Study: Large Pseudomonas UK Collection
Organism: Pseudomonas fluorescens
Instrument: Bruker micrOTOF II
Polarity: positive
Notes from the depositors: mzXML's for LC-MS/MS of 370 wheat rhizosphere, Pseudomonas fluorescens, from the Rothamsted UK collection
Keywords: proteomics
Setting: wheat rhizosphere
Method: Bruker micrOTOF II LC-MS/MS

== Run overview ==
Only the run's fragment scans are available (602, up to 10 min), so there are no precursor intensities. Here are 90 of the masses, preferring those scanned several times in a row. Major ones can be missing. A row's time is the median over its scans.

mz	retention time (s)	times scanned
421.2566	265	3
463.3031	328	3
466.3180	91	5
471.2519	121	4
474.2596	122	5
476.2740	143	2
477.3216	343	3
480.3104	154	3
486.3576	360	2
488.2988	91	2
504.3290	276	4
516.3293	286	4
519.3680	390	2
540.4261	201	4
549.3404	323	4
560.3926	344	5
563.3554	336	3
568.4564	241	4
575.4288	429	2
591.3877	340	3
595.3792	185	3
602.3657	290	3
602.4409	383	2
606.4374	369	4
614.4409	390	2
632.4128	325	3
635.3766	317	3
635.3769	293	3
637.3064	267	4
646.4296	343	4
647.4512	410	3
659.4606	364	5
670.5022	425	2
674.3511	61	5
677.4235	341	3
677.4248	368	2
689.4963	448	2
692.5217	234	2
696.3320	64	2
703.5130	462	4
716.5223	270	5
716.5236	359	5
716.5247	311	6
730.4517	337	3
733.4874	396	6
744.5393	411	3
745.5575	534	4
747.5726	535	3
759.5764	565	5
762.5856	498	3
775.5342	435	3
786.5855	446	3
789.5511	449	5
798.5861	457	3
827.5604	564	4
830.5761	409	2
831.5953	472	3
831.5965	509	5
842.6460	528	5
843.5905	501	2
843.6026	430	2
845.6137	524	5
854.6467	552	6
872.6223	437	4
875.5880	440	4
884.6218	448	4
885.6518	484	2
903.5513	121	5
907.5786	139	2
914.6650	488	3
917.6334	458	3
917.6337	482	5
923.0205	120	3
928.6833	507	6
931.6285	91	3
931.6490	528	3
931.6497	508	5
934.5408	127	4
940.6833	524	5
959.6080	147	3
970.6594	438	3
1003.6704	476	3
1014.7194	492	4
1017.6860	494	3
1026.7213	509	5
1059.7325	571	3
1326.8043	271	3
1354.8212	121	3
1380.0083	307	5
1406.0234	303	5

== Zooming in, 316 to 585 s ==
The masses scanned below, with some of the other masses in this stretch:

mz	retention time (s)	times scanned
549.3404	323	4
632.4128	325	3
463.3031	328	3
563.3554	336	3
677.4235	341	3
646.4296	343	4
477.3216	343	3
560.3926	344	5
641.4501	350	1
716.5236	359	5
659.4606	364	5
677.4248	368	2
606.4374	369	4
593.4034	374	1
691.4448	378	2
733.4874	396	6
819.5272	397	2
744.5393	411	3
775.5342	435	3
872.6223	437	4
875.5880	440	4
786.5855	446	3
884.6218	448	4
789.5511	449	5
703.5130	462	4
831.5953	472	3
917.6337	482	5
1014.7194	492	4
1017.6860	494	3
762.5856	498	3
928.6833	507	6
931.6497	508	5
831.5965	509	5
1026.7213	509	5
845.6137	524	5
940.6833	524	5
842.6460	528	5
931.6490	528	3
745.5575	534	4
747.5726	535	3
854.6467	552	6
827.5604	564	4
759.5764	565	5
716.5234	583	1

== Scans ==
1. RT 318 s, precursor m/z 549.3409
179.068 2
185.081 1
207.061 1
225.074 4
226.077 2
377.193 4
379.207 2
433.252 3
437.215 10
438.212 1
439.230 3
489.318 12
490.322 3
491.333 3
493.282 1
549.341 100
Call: Likely formula C29H50O8 ([M+Na]+, ion C29H50NaO8+). Likely class: Carboxylic acids and derivatives.
Peak formulas, by exact mass:
  179.068 C8H12NaO3+
  185.081 C9H13O4+
  225.074 C9H14NaO5+
  377.193 C19H30NaO6+ loss of C10H20O2
  437.215 C21H34NaO8+ loss of C8H16
  439.230 C21H36NaO8+ loss of C8H14
  489.318 C27H46NaO6+ loss of C2H4O2
  491.333 C27H48NaO6+ loss of C2H2O2
  549.341 C29H50NaO8+ precursor

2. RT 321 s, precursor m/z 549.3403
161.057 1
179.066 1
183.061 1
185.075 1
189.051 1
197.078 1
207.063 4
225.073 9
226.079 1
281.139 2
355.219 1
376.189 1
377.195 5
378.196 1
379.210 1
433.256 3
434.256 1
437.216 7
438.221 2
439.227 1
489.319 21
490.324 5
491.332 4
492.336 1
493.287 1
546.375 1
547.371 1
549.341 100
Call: Likely formula C29H50O8 ([M+Na]+, ion C29H50NaO8+). Likely class: Carboxylic acids and derivatives.
Peak formulas, by exact mass:
  161.057 C8H10NaO2+
  197.078 C8H14NaO4+
  207.063 C9H12NaO4+
  225.073 C9H14NaO5+
  281.139 C15H21O5+
  377.195 C19H30NaO6+ loss of C10H20O2
  433.256 C23H38NaO6+ loss of C6H12O2
  437.216 C21H34NaO8+ loss of C8H16
  489.319 C27H46NaO6+ loss of C2H4O2
  549.341 C29H50NaO8+ precursor

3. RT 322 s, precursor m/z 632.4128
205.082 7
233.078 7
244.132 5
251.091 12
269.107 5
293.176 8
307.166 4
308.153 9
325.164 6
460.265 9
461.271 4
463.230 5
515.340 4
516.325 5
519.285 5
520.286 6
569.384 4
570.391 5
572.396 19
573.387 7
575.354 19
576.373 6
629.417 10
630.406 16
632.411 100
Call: Tentative composition C34H59NNaO8+. This ion alone may not settle the call.
Peak formulas, by exact mass:
  233.078 C11H14NaO4+
  251.091 C13H15O5+
  293.176 C17H25O4+
  325.164 C17H25O6+
  460.265 C24H39NNaO6+ loss of C10H20O2
  463.230 C23H36NaO8+ loss of C11H23N
  520.286 C26H43NNaO8+ loss of C8H16
  570.391 C33H55NaO6+•
  572.396 C34H54NO6+
  575.354 C31H52NaO8+ loss of C3H7N
  632.411 C34H59NNaO8+ precursor

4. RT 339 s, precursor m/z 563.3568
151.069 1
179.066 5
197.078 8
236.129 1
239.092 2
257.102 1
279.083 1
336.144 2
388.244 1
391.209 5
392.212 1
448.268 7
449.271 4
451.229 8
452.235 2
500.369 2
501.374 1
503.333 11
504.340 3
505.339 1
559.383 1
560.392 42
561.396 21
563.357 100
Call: Likely formula C30H52O8 ([M+Na]+, ion C30H52NaO8+).

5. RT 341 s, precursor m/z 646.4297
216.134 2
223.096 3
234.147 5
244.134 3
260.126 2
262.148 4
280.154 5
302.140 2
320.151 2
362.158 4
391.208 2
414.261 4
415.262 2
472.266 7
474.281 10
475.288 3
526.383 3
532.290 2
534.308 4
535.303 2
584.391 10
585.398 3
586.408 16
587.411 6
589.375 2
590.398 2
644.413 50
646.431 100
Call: Tentative composition C35H61NNaO8+. A better scan would help confirm this.

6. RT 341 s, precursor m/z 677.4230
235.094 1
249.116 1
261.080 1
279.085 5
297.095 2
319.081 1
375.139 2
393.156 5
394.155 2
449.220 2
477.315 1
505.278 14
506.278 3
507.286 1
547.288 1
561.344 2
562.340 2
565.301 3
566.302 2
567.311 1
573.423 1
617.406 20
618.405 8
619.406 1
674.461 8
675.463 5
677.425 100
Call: Tentative composition C36H62NaO10+.
Peak formulas, by exact mass:
  235.094 C11H16NaO4+
  279.085 C14H15O6+
  297.095 C12H18NaO7+
  319.081 C16H15O7+
  505.278 C26H42NaO8+ loss of C10H20O2
  547.288 C28H44NaO9+ loss of C8H18O
  565.301 C28H46NaO10+ loss of C8H16
  617.406 C36H57O8+
  677.425 C36H62NaO10+ precursor

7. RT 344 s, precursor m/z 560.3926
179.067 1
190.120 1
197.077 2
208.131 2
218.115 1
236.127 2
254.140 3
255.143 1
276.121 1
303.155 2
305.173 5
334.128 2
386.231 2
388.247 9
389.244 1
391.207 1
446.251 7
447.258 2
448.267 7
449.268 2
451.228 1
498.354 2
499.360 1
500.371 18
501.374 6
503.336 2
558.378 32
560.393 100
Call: Likely formula C31H55NO6 ([M+Na]+, ion C31H55NNaO6+). A better scan would help confirm this.
Peak formulas, by exact mass:
  208.131 C10H19NNaO2+
  236.127 C11H19NNaO3+
  276.121 C13H19NNaO4+
  305.173 C16H26NaO4+
  386.231 C21H33NNaO4+ loss of C10H22O2
  388.247 C21H35NNaO4+ loss of C10H20O2
  446.251 C23H37NNaO6+ loss of C8H18
  448.267 C23H39NNaO6+ loss of C8H16
  498.354 C29H49NNaO4+ loss of C2H6O2
  500.371 C29H51NNaO4+ loss of C2H4O2
  503.336 C28H48NaO6+ loss of C3H7N
  560.393 C31H55NNaO6+ precursor

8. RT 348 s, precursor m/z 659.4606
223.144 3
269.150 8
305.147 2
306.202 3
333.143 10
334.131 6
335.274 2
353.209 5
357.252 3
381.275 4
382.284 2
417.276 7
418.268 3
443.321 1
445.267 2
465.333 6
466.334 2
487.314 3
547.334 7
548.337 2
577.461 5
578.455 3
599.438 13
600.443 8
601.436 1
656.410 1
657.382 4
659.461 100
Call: Likely formula C36H64N2O7 ([M+Na]+, ion C36H64N2NaO7+).
Peak formulas, by exact mass:
  223.144 C12H19N2O2+
  305.147 C14H22N2NaO4+
  335.274 C25H35+
  353.209 C21H30NaO3+
  357.252 C20H34N2NaO2+
  381.275 C21H37N2O4+
  382.284 C24H39NaO2+•
  417.276 C24H37N2O4+
  445.267 C23H38N2NaO5+
  487.314 C26H44N2NaO5+ loss of C10H20O2
  547.334 C28H48N2NaO7+ loss of C8H16
  599.438 C34H60N2NaO5+ loss of C2H4O2
  659.461 C36H64N2NaO7+ precursor

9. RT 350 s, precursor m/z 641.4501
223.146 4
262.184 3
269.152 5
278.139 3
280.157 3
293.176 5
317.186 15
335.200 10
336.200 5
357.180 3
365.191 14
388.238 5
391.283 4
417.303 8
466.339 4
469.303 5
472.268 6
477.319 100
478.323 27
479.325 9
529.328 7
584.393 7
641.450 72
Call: Tentative composition C36H62N2NaO6+. This ion alone may not settle the call.
Peak formulas, by exact mass:
  269.152 C16H22NaO2+
  317.186 C18H25N2O3+
  335.200 C23H27O2+
  469.303 C26H42N2NaO4+ loss of C10H20O2
  472.268 C25H39NNaO6+ loss of C11H23N
  477.319 C26H46NaO6+ loss of C10H16N2
  584.393 C33H55NNaO6+ loss of C3H7N
  641.450 C36H62N2NaO6+ precursor

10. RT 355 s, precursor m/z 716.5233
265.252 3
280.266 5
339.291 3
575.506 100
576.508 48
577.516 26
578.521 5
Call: Likely formula C39H74NO8P ([M+H]+, ion C39H75NO8P+). Likely class: Glycerophospholipids.

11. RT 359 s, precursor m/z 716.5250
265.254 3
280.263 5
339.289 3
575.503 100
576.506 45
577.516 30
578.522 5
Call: Ion formula C39H75NO8P+; adduct and structure open. Likely class: Glycerophospholipids.
Peak formulas, by exact mass:
  280.263 C18H34NO+
  575.503 C37H67O4+ loss of C2H8NO4P

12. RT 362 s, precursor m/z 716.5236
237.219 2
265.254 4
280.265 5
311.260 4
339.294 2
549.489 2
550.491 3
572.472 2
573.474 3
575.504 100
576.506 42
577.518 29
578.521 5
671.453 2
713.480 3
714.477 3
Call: Ion formula C39H75NO8P+; adduct and structure open. Likely class: Glycerophospholipids.
Peak formulas, by exact mass:
  265.254 C18H33O+
  280.265 C18H34NO+
  575.504 C37H67O4+ loss of C2H8NO4P
  577.518 C37H69O4+ loss of C2H6NO4P

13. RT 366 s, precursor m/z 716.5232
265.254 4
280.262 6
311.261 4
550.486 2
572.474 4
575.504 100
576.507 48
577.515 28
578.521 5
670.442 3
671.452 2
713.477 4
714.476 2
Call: Ion formula C39H75NO8P+; adduct and structure open. Likely class: Glycerophospholipids.
Peak formulas, by exact mass:
  265.254 C18H33O+
  575.504 C37H67O4+ loss of C2H8NO4P

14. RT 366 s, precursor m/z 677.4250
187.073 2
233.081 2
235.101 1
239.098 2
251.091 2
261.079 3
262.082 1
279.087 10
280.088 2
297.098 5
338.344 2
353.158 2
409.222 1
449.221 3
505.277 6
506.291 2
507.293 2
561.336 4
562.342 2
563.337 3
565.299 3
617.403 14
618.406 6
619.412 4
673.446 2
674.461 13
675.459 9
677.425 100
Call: Tentative composition C36H62NaO10+.

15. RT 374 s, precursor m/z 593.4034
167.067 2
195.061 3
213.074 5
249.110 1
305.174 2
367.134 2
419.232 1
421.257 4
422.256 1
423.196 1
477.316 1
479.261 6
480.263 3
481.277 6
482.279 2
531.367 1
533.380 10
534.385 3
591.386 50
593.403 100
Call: Likely formula C32H58O8 ([M+Na]+, ion C32H58NaO8+).

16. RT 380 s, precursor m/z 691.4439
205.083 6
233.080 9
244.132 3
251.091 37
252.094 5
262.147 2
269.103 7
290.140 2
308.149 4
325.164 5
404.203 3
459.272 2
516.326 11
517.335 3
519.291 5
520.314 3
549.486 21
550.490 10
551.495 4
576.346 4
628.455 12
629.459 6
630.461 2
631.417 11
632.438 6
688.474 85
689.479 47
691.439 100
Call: Tentative composition C37H64NaO10+.

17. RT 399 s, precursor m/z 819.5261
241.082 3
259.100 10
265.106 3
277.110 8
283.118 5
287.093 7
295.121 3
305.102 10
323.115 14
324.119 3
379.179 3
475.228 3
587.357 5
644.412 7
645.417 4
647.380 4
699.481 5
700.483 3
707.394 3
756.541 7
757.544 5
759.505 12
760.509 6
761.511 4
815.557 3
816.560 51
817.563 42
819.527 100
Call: Tentative composition C44H76NaO12+. A better scan would help confirm this.

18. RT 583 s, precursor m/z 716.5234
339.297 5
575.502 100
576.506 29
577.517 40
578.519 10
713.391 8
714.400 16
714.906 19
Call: Ion formula C39H75NO8P+; adduct and structure open. Likely class: Glycerophospholipids.
Peak formulas, by exact mass:
  575.502 C37H67O4+ loss of C2H8NO4P
  577.517 C37H69O4+ loss of C2H6NO4P

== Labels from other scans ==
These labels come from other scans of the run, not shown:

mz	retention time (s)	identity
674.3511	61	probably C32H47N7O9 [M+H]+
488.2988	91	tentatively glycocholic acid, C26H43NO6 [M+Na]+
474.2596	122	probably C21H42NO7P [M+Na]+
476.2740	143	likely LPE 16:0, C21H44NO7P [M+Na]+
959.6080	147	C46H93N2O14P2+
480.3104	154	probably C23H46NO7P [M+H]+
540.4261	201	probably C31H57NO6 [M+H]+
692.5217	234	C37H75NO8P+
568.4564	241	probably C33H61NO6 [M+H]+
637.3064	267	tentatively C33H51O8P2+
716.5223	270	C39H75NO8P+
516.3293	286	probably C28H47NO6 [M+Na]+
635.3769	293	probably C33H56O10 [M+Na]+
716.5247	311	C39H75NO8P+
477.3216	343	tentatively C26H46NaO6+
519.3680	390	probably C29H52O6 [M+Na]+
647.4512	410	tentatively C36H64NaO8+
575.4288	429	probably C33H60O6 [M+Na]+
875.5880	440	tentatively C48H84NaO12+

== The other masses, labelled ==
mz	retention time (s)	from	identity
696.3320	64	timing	probably [M+Na]+ of the molecule that gives 674.3511 (C32H47N7O9)
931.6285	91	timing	probably [2M+H]+ of the molecule that gives 488.2988 (tentatively glycocholic acid)
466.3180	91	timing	probably [M+H]+ of the molecule that gives 488.2988 (tentatively glycocholic acid)
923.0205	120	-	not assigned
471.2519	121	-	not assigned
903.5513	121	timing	probably [2M+H]+ of the molecule that gives 474.2596 (C21H42NO7P)
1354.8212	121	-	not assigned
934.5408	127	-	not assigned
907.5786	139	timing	probably [2M+H]+ of the molecule that gives 476.2740 (likely LPE 16:0)
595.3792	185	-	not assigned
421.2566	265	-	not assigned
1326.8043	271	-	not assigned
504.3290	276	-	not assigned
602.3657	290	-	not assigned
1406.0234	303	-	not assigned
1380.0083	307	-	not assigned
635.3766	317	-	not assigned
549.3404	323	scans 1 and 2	probably C29H50O8 [M+Na]+
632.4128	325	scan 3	tentatively C34H59NNaO8+
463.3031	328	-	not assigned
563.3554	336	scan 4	probably C30H52O8 [M+Na]+
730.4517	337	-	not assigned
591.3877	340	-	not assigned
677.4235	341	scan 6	tentatively C36H62NaO10+
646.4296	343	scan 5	tentatively C35H61NNaO8+
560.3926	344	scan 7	probably C31H55NO6 [M+Na]+
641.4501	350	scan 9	tentatively C36H62N2NaO6+
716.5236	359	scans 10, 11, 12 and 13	probably C39H74NO8P [M+H]+
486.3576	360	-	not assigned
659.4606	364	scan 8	probably C36H64N2O7 [M+Na]+
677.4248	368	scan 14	tentatively C36H62NaO10+
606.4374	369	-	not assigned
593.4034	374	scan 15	probably C32H58O8 [M+Na]+
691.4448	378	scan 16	tentatively C37H64NaO10+
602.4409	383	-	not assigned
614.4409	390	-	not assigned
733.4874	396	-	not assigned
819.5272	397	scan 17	tentatively C44H76NaO12+
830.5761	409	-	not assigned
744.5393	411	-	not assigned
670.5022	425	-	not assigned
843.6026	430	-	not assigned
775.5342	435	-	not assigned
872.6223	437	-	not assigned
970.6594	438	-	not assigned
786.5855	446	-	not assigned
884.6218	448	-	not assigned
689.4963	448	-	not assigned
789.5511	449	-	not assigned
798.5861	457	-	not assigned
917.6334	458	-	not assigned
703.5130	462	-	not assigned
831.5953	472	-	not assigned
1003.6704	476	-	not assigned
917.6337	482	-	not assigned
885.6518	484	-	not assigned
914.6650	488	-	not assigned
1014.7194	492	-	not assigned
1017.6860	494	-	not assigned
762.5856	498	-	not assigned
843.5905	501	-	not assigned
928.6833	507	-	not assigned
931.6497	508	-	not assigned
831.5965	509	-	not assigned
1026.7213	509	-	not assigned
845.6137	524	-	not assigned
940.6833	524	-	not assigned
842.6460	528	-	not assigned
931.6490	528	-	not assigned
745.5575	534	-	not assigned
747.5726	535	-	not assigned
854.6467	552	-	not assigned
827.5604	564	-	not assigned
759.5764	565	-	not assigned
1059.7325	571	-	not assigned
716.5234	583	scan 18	C39H75NO8P+

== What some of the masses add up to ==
- At 61 s, 2 masses probably come from one molecule, C32H47N7O9: 674.3511 [M+H]+ and 696.3320 [M+Na]+.
- At 91 s, 3 masses probably come from one molecule, tentatively glycocholic acid (C26H43NO6): 488.2988 [M+Na]+, 466.3180 [M+H]+ and 931.6285 [2M+H]+.
- At 122 s, 2 masses probably come from one molecule, C21H42NO7P: 474.2596 [M+Na]+ and 903.5513 [2M+H]+.
- At 143 s, 2 masses probably come from one molecule, likely LPE 16:0 (C21H44NO7P): 476.2740 [M+Na]+ and 907.5786 [2M+H]+.